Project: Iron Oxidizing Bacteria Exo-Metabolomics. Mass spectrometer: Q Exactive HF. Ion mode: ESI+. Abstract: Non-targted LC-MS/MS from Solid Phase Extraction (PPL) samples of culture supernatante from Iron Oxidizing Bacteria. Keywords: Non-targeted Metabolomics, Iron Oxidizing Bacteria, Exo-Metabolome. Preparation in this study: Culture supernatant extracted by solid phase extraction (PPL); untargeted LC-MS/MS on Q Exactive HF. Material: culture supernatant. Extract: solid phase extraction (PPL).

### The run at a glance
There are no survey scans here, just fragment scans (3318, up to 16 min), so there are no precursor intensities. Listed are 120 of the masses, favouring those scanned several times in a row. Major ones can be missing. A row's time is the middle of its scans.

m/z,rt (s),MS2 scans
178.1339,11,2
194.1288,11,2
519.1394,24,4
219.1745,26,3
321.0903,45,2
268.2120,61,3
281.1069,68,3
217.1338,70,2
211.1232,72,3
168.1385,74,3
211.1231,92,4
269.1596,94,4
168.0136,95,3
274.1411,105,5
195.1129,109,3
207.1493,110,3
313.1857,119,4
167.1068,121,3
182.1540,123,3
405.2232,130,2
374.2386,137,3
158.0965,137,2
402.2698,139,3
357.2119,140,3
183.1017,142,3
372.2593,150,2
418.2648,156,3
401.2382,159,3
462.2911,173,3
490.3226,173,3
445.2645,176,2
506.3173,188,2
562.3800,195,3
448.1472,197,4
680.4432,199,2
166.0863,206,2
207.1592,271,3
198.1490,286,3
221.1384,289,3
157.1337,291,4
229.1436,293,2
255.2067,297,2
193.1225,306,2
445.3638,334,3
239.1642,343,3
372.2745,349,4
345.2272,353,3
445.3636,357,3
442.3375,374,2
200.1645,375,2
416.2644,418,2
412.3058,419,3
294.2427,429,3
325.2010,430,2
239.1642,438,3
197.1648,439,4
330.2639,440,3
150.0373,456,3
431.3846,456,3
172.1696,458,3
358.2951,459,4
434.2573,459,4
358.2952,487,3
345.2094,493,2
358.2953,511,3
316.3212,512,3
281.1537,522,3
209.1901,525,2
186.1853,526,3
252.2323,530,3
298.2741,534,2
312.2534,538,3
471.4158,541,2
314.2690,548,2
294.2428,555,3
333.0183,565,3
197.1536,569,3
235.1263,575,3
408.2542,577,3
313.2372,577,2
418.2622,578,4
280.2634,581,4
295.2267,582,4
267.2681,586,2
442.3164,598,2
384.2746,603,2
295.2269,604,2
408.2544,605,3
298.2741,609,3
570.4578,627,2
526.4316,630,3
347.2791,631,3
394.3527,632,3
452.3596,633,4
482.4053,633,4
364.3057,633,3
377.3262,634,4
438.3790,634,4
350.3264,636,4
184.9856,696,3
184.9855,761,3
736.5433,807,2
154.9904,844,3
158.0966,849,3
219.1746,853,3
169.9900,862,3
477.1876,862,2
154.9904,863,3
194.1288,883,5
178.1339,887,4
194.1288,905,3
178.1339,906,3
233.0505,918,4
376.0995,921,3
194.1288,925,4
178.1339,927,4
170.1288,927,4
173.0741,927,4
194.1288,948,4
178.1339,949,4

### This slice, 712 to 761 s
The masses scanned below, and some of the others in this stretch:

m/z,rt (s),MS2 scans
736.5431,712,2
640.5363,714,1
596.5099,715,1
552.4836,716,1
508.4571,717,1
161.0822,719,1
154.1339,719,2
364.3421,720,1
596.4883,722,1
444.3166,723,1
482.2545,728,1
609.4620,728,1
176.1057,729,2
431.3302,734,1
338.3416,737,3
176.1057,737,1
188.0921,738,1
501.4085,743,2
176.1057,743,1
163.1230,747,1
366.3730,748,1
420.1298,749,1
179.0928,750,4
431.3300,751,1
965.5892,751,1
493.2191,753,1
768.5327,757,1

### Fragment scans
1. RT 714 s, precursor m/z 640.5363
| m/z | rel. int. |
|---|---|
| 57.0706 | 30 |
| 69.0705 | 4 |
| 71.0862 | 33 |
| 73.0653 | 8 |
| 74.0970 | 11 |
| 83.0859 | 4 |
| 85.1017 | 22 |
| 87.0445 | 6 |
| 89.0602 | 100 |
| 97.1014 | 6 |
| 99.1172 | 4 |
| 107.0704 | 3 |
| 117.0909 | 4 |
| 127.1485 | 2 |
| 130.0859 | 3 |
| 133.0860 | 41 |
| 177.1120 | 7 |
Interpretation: [M+NH4]+ of C34H70O9; a weak lead is CCCCCCCCCCCCCCCCCCOCCOCCOCCOCCOCCOCCOCCOCCO or something close to it. Likely class: Organooxygen compounds.
Peak formulas, by exact mass:
57.0706 C4H9+
69.0705 C5H9+
71.0862 C5H11+
73.0653 C4H9O+
83.0859 C6H11+
85.1017 C6H13+
87.0445 C4H7O2+
97.1014 C7H13+
99.1172 C7H15+

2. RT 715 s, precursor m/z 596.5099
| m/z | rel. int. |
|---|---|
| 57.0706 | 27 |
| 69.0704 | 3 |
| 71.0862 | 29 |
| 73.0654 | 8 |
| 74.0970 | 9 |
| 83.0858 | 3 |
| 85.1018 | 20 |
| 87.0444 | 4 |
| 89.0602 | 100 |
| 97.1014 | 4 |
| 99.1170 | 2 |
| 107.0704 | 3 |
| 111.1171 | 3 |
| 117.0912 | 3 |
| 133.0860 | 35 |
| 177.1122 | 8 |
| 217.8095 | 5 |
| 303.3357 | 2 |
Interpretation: [M+NH4]+ of C32H66O8; a weak lead is CCCCCCCCCCCCCCCCCCOCCOCCOCCOCCOCCOCCOCCO or something close to it. Likely class: Organooxygen compounds.
Peak formulas, by exact mass:
57.0706 C4H9+
71.0862 C5H11+
73.0654 C4H9O+
85.1018 C6H13+
87.0444 C4H7O2+
97.1014 C7H13+

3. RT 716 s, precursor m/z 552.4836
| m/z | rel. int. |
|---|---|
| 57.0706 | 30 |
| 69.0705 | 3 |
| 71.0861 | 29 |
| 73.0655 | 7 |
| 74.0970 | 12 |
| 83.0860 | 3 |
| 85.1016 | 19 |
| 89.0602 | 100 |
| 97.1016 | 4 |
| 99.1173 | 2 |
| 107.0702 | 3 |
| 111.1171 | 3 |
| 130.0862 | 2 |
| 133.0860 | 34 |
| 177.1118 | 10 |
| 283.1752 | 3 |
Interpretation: [M+NH4]+ of C30H62O7; a weak lead is CCCCCCCCCCCCCCCCCCOCCOCCOCCOCCOCCOCCO or something close to it. Likely class: Organooxygen compounds.
Peak formulas, by exact mass:
57.0706 C4H9+
71.0861 C5H11+
73.0655 C4H9O+
85.1016 C6H13+

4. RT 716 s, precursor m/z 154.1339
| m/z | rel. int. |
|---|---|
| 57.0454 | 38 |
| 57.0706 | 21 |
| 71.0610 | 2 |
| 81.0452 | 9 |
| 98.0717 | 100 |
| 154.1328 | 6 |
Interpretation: Ion C8H16N3+, likely [M+H]+ of C8H15N3; structure open.
Peak formulas, by exact mass:
57.0454 C2H5N2+ (loss of C6H11N)
57.0706 C4H9+ (loss of C4H7N3)
81.0452 C4H5N2+ (loss of C4H11N)
98.0717 C4H8N3+ (loss of C4H8)
154.1328 precursor

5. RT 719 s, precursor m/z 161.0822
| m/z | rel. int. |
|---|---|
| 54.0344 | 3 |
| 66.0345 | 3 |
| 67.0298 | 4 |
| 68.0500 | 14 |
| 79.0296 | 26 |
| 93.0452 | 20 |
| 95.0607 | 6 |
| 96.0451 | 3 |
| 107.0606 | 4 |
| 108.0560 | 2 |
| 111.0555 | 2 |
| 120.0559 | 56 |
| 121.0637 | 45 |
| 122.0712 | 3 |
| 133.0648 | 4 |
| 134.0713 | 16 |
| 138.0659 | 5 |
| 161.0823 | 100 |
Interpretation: Ion formula C8H9N4+; adduct and structure open.
Peak formulas, by exact mass:
54.0344 C3H4N+
66.0345 C4H4N+ (loss of C4H5N3)
67.0298 C3H3N2+ (loss of C5H6N2)
68.0500 C4H6N+ (loss of C4H3N3)
79.0296 C4H3N2+ (loss of C4H6N2)
93.0452 C5H5N2+ (loss of C3H4N2)
95.0607 C5H7N2+ (loss of C3H2N2)
107.0606 C6H7N2+ (loss of C2H2N2)
108.0560 C5H6N3+ (loss of C3H3N)
120.0559 C6H6N3+ (loss of C2H3N)
121.0637 C6H7N3+•
122.0712 C6H8N3+ (loss of C2HN)
134.0713 C7H8N3+ (loss of HCN)
161.0823 precursor

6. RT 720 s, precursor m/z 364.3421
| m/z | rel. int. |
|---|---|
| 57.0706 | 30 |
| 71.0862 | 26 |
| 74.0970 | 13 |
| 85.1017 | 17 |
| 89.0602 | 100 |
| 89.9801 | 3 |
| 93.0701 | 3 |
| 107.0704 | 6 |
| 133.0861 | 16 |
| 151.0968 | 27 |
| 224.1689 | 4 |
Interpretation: Ion C20H46NO4+, likely [M+NH4]+ of C20H42O4; structure open.
Candidates for C20H42O4 [M+NH4]+, with the chance of each:
0.51 2-[2-(2-tetradecoxyethoxy)ethoxy]ethanol, CCCCCCCCCCCCCCOCCOCCOCCO
0.05 2-[2-(2-tetradecan-2-yloxyethoxy)ethoxy]ethanol, CCCCCCCCCCCCC(C)OCCOCCOCCO
0.44 other
Peak formulas, by exact mass:
57.0706 C4H9+
71.0862 C5H11+
85.1017 C6H13+
107.0704 C4H11O3+
151.0968 C6H15O4+

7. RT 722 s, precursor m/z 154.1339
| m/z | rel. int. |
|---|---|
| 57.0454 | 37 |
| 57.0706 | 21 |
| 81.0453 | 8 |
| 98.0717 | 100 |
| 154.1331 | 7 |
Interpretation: Ion C8H16N3+, likely [M+H]+ of C8H15N3; structure open.
Peak formulas, by exact mass:
57.0454 C2H5N2+ (loss of C6H11N)
57.0706 C4H9+ (loss of C4H7N3)
81.0453 C4H5N2+ (loss of C4H11N)
98.0717 C4H8N3+ (loss of C4H8)
154.1331 precursor

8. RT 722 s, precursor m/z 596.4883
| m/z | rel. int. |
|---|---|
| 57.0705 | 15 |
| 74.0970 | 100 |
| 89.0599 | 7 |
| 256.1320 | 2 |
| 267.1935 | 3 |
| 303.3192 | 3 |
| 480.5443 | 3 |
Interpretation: Candidate ion formulas, none certain: C35H66NO6+ 0.82. Low-mass fragments fit 89.0599 C4H9O2+, 74.0970 C4H12N+, 57.0705 C4H9+.

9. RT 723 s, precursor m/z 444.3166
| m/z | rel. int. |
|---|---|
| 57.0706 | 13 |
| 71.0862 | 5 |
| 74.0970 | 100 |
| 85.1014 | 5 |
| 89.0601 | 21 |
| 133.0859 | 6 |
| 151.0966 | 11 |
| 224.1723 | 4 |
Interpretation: Low-mass fragments fit 133.0859 C6H13O3+, 89.0601 C4H9O2+, 85.1014 C6H13+, 74.0970 C4H12N+, 71.0862 C5H11+.

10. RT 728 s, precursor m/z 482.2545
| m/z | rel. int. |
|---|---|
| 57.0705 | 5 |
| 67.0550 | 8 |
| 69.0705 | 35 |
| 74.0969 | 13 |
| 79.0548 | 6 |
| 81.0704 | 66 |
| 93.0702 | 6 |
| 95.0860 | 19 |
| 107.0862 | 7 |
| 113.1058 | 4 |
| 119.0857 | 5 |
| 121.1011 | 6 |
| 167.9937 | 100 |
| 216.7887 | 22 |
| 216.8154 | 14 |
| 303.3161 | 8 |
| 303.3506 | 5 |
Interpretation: Candidate ion formulas, none certain: C28H36NO6+ 0.48. Low-mass fragments fit 121.1011 C9H13+, 119.0857 C9H11+, 107.0862 C8H11+, 95.0860 C7H11+, 93.0702 C7H9+, 81.0704 C6H9+, 79.0548 C6H7+, 74.0969 C4H12N+, 69.0705 C5H9+.

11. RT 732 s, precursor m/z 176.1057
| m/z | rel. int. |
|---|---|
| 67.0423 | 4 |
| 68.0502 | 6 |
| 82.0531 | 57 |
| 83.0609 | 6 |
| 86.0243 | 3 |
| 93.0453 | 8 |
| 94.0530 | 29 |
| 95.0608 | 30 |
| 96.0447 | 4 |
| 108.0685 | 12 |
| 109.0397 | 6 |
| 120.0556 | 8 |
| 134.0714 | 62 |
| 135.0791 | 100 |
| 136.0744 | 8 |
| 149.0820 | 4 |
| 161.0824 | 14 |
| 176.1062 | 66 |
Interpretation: Low-mass fragments fit 161.0824 C8H9N4+, 134.0714 C7H8N3+, 120.0556 C6H6N3+, 68.0502 C4H6N+.

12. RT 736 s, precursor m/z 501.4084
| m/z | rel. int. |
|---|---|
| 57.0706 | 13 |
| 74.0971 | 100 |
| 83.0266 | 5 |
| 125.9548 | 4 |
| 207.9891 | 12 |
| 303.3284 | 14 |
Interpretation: Candidate ion formulas, none certain: C28H57N2O3S+ 0.08. Low-mass fragments fit 74.0971 C4H12N+.

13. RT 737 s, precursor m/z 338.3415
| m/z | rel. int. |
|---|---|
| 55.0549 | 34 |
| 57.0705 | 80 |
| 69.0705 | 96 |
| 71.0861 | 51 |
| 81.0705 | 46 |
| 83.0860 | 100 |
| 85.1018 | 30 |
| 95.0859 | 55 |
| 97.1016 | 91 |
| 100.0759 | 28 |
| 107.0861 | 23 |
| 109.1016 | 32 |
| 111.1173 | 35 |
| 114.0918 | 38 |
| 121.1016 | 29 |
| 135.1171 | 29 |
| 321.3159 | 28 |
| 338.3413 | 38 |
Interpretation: Ion C22H44NO+, likely [M+H]+ of C22H43NO; structure open. Likely class: Fatty Acyls.
Peak formulas, by exact mass:
55.0549 C4H7+
57.0705 C4H9+
69.0705 C5H9+
71.0861 C5H11+
81.0705 C6H9+
83.0860 C6H11+
85.1018 C6H13+
95.0859 C7H11+
97.1016 C7H13+
100.0759 C5H10NO+
107.0861 C8H11+
109.1016 C8H13+
111.1173 C8H15+
114.0918 C6H12NO+
121.1016 C9H13+
135.1171 C10H15+
321.3159 C22H41O+ (loss of NH3)
338.3413 precursor

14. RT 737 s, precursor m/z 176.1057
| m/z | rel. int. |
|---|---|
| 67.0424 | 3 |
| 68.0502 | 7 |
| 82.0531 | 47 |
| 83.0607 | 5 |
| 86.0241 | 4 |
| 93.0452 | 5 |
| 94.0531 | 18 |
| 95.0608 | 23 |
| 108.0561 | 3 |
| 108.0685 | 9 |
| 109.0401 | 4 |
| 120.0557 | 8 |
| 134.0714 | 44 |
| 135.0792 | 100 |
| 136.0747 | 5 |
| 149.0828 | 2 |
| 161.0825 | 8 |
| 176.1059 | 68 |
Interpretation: Low-mass fragments fit 161.0825 C8H9N4+, 134.0714 C7H8N3+, 120.0557 C6H6N3+.

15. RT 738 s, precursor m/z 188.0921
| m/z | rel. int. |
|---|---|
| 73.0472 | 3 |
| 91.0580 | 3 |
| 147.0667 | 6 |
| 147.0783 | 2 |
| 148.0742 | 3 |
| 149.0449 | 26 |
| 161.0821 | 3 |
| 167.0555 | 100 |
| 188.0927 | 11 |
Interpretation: Reads as siloxane background ion.

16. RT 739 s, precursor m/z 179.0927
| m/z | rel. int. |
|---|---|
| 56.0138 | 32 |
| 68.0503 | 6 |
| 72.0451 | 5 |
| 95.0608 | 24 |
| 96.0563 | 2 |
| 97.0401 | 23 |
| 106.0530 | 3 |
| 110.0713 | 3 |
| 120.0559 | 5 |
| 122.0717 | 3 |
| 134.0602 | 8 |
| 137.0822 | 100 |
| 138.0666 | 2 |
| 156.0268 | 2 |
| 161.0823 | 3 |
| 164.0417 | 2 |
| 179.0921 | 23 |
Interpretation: Ion C8H11N4O+, likely [M+H]+ of C8H10N4O; structure open. Likely class: Azoles.
Candidates for C8H10N4O [M+H]+, with the chance of each:
0.11 5-methyl-3-[(4-methylpyrazol-1-yl)methyl]-1,2,4-oxadiazole, Cc1cnn(Cc2noc(C)n2)c1
0.05 5-methyl-3-[(5-methylpyrazol-1-yl)methyl]-1,2,4-oxadiazole, Cc1nc(Cn2nccc2C)no1
0.04 5-methyl-3-[(3-methylpyrazol-1-yl)methyl]-1,2,4-oxadiazole, Cc1ccn(Cc2noc(C)n2)n1
0.80 other
Peak formulas, by exact mass:
56.0138 C2H2NO+
68.0503 C4H6N+
72.0451 C3H6NO+
95.0608 C5H7N2+ (loss of C3H4N2O)
97.0401 C4H5N2O+ (loss of C4H6N2)
120.0559 C6H6N3+ (loss of C2H5NO)
137.0822 C6H9N4+ (loss of C2H2O)
179.0921 precursor

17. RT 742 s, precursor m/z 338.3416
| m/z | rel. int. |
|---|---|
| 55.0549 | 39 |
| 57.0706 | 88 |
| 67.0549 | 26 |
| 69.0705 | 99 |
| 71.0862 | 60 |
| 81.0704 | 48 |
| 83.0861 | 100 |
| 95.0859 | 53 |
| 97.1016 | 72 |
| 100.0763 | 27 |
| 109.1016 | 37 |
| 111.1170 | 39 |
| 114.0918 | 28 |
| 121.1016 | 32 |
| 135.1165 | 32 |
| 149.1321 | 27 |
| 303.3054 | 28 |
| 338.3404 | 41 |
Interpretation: Ion C22H44NO+, likely [M+H]+ of C22H43NO; structure open. Likely class: Fatty Acyls.
Peak formulas, by exact mass:
55.0549 C4H7+
57.0706 C4H9+
67.0549 C5H7+
69.0705 C5H9+
71.0862 C5H11+
81.0704 C6H9+
83.0861 C6H11+
95.0859 C7H11+
97.1016 C7H13+
100.0763 C5H10NO+
109.1016 C8H13+
111.1170 C8H15+
114.0918 C6H12NO+
121.1016 C9H13+
135.1165 C10H15+
149.1321 C11H17+
303.3054 C22H39+ (loss of H2O + NH3)
338.3404 precursor

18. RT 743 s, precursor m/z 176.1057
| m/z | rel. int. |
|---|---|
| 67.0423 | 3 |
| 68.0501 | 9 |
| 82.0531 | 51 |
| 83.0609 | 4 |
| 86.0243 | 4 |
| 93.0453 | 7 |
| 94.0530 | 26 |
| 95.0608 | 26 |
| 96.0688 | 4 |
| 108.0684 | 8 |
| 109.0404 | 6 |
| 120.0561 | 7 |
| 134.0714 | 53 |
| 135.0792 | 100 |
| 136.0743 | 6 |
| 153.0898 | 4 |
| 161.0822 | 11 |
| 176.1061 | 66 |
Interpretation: Low-mass fragments fit 161.0822 C8H9N4+, 134.0714 C7H8N3+, 120.0561 C6H6N3+, 68.0501 C4H6N+.

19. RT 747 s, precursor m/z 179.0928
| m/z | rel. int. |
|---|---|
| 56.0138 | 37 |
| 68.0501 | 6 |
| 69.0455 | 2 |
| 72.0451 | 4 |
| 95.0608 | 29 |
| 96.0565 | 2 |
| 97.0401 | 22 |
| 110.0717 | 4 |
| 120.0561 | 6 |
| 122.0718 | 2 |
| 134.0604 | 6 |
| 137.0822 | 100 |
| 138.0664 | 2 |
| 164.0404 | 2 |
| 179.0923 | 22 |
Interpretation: Ion C8H11N4O+, likely [M+H]+ of C8H10N4O; structure open. Likely class: Azoles.
Candidates for C8H10N4O [M+H]+, with the chance of each:
0.11 5-methyl-3-[(4-methylpyrazol-1-yl)methyl]-1,2,4-oxadiazole, Cc1cnn(Cc2noc(C)n2)c1
0.05 5-methyl-3-[(5-methylpyrazol-1-yl)methyl]-1,2,4-oxadiazole, Cc1nc(Cn2nccc2C)no1
0.04 5-methyl-3-[(3-methylpyrazol-1-yl)methyl]-1,2,4-oxadiazole, Cc1ccn(Cc2noc(C)n2)n1
0.80 other
Peak formulas, by exact mass:
56.0138 C2H2NO+
68.0501 C4H6N+
72.0451 C3H6NO+
95.0608 C5H7N2+ (loss of C3H4N2O)
97.0401 C4H5N2O+ (loss of C4H6N2)
120.0561 C6H6N3+ (loss of C2H5NO)
137.0822 C6H9N4+ (loss of C2H2O)
179.0923 precursor

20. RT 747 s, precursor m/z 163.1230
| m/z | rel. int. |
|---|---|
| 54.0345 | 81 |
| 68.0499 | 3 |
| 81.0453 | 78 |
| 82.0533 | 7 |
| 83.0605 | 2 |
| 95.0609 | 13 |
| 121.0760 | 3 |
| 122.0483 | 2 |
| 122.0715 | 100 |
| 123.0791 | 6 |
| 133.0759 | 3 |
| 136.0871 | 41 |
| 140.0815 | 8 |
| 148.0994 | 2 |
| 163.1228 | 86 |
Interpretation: Tentative composition C10H15N2+.
Peak formulas, by exact mass:
54.0345 C3H4N+
81.0453 C4H5N2+ (loss of C6H10)
95.0609 C5H7N2+ (loss of C5H8)
163.1228 precursor

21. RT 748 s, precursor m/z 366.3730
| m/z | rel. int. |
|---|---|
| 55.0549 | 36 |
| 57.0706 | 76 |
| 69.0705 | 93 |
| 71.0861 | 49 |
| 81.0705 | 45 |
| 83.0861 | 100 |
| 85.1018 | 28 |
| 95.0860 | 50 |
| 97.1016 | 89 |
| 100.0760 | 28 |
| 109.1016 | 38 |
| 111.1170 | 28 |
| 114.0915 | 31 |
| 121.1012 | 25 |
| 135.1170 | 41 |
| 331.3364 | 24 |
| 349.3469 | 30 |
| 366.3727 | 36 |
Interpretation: Ion C24H48NO+, likely [M+H]+ of C24H47NO; structure open. Likely class: Fatty Acyls.
Peak formulas, by exact mass:
55.0549 C4H7+
57.0706 C4H9+
69.0705 C5H9+
71.0861 C5H11+
81.0705 C6H9+
83.0861 C6H11+
85.1018 C6H13+
95.0860 C7H11+
97.1016 C7H13+
100.0760 C5H10NO+
109.1016 C8H13+
111.1170 C8H15+
114.0915 C6H12NO+
121.1012 C9H13+
135.1170 C10H15+
331.3364 C24H43+ (loss of H2O + NH3)
349.3469 C24H45O+ (loss of NH3)
366.3727 precursor

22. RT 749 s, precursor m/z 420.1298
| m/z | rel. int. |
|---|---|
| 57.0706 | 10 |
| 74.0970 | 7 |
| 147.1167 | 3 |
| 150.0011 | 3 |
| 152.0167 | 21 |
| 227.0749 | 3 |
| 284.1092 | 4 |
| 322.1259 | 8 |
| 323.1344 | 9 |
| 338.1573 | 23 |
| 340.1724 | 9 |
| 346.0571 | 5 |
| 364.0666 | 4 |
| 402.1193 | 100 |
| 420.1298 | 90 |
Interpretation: Ion C21H26NO4S2+, likely [M+H]+ of C21H25NO4S2; structure open.
Peak formulas, by exact mass:
57.0706 C4H9+
74.0970 C4H12N+
152.0167 C7H6NOS+
346.0571 C17H16NO3S2+ (loss of C4H10O)
402.1193 C21H24NO3S2+ (loss of H2O)
420.1298 precursor

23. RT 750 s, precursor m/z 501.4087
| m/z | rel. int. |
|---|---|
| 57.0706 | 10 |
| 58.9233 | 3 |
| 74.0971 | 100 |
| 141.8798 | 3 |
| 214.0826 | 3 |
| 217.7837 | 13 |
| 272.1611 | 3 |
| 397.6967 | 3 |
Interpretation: Candidate ion formulas, none certain: C28H57N2O3S+ 0.17. Low-mass fragments fit 74.0971 C4H12N+, 57.0706 C4H9+.

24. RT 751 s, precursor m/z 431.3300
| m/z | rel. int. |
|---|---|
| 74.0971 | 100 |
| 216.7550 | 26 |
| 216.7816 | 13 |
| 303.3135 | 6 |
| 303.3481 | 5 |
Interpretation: Candidate ion formulas, none certain: C23H47N2O3S+ 0.08. Low-mass fragments fit 74.0971 C4H12N+.

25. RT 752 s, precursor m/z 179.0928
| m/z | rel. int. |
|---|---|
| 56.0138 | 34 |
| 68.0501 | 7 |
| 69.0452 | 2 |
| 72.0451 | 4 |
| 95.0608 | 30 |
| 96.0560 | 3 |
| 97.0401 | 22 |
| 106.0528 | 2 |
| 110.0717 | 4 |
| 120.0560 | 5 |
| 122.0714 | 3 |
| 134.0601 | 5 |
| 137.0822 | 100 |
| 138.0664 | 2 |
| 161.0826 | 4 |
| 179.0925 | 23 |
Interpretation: Ion C8H11N4O+, likely [M+H]+ of C8H10N4O; structure open. Likely class: Azoles.
Candidates for C8H10N4O [M+H]+, with the chance of each:
0.11 5-methyl-3-[(4-methylpyrazol-1-yl)methyl]-1,2,4-oxadiazole, Cc1cnn(Cc2noc(C)n2)c1
0.05 5-methyl-3-[(5-methylpyrazol-1-yl)methyl]-1,2,4-oxadiazole, Cc1nc(Cn2nccc2C)no1
0.04 5-methyl-3-[(3-methylpyrazol-1-yl)methyl]-1,2,4-oxadiazole, Cc1ccn(Cc2noc(C)n2)n1
0.80 other
Peak formulas, by exact mass:
56.0138 C2H2NO+
68.0501 C4H6N+
72.0451 C3H6NO+
95.0608 C5H7N2+ (loss of C3H4N2O)
97.0401 C4H5N2O+ (loss of C4H6N2)
110.0717 C5H8N3+ (loss of C3H3NO)
120.0560 C6H6N3+ (loss of C2H5NO)
137.0822 C6H9N4+ (loss of C2H2O)
179.0925 precursor

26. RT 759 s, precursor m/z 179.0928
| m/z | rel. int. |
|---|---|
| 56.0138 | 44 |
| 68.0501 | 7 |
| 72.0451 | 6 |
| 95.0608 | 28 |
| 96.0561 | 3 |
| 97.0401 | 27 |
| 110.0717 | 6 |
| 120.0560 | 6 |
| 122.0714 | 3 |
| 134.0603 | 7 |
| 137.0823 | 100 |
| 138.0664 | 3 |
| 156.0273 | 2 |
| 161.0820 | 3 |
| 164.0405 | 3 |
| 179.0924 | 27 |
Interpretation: Ion C8H11N4O+, likely [M+H]+ of C8H10N4O; structure open. Likely class: Azoles.
Candidates for C8H10N4O [M+H]+, with the chance of each:
0.11 5-methyl-3-[(4-methylpyrazol-1-yl)methyl]-1,2,4-oxadiazole, Cc1cnn(Cc2noc(C)n2)c1
0.05 5-methyl-3-[(5-methylpyrazol-1-yl)methyl]-1,2,4-oxadiazole, Cc1nc(Cn2nccc2C)no1
0.04 5-methyl-3-[(3-methylpyrazol-1-yl)methyl]-1,2,4-oxadiazole, Cc1ccn(Cc2noc(C)n2)n1
0.80 other
Peak formulas, by exact mass:
56.0138 C2H2NO+
68.0501 C4H6N+
72.0451 C3H6NO+
95.0608 C5H7N2+ (loss of C3H4N2O)
97.0401 C4H5N2O+ (loss of C4H6N2)
110.0717 C5H8N3+ (loss of C3H3NO)
120.0560 C6H6N3+ (loss of C2H5NO)
137.0823 C6H9N4+ (loss of C2H2O)
179.0924 precursor

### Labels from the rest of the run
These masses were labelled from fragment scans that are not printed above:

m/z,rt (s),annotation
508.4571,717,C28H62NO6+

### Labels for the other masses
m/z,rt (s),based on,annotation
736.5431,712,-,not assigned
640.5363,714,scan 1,"tentatively CCCCCCCCCCCCCCCCCCOCCOCCOCCOCCOCCOCCOCCOCCO or an isomer, C34H70O9 [M+NH4]+, usually a lab contaminant"
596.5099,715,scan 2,"tentatively CCCCCCCCCCCCCCCCCCOCCOCCOCCOCCOCCOCCOCCO or an isomer, C32H66O8 [M+NH4]+, usually a lab contaminant"
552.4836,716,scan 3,"tentatively CCCCCCCCCCCCCCCCCCOCCOCCOCCOCCOCCOCCO or an isomer, C30H62O7 [M+NH4]+, usually a lab contaminant"
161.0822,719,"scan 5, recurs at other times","C8H9N4+ (perhaps background, or a peak's tail)"
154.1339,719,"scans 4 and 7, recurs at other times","probably C8H15N3 [M+H]+ (perhaps background, or a peak's tail)"
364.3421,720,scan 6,probably C20H42O4 [M+NH4]+
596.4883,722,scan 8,not assigned
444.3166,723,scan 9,not assigned
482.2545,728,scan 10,not assigned
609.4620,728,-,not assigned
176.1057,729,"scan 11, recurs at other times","not assigned (perhaps background, or a peak's tail)"
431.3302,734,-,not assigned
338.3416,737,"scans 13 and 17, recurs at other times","probably C22H43NO [M+H]+ (perhaps background, or a peak's tail)"
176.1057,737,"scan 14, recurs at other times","not assigned (perhaps background, or a peak's tail)"
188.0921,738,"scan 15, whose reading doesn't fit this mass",not assigned
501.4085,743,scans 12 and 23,not assigned
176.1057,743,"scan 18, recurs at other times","not assigned (perhaps background, or a peak's tail)"
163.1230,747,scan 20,tentatively C10H15N2+
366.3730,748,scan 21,probably C24H47NO [M+H]+
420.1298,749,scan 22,probably C21H25NO4S2 [M+H]+
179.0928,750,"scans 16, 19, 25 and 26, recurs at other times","probably C8H10N4O [M+H]+ (perhaps background, or a peak's tail)"
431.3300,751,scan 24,not assigned
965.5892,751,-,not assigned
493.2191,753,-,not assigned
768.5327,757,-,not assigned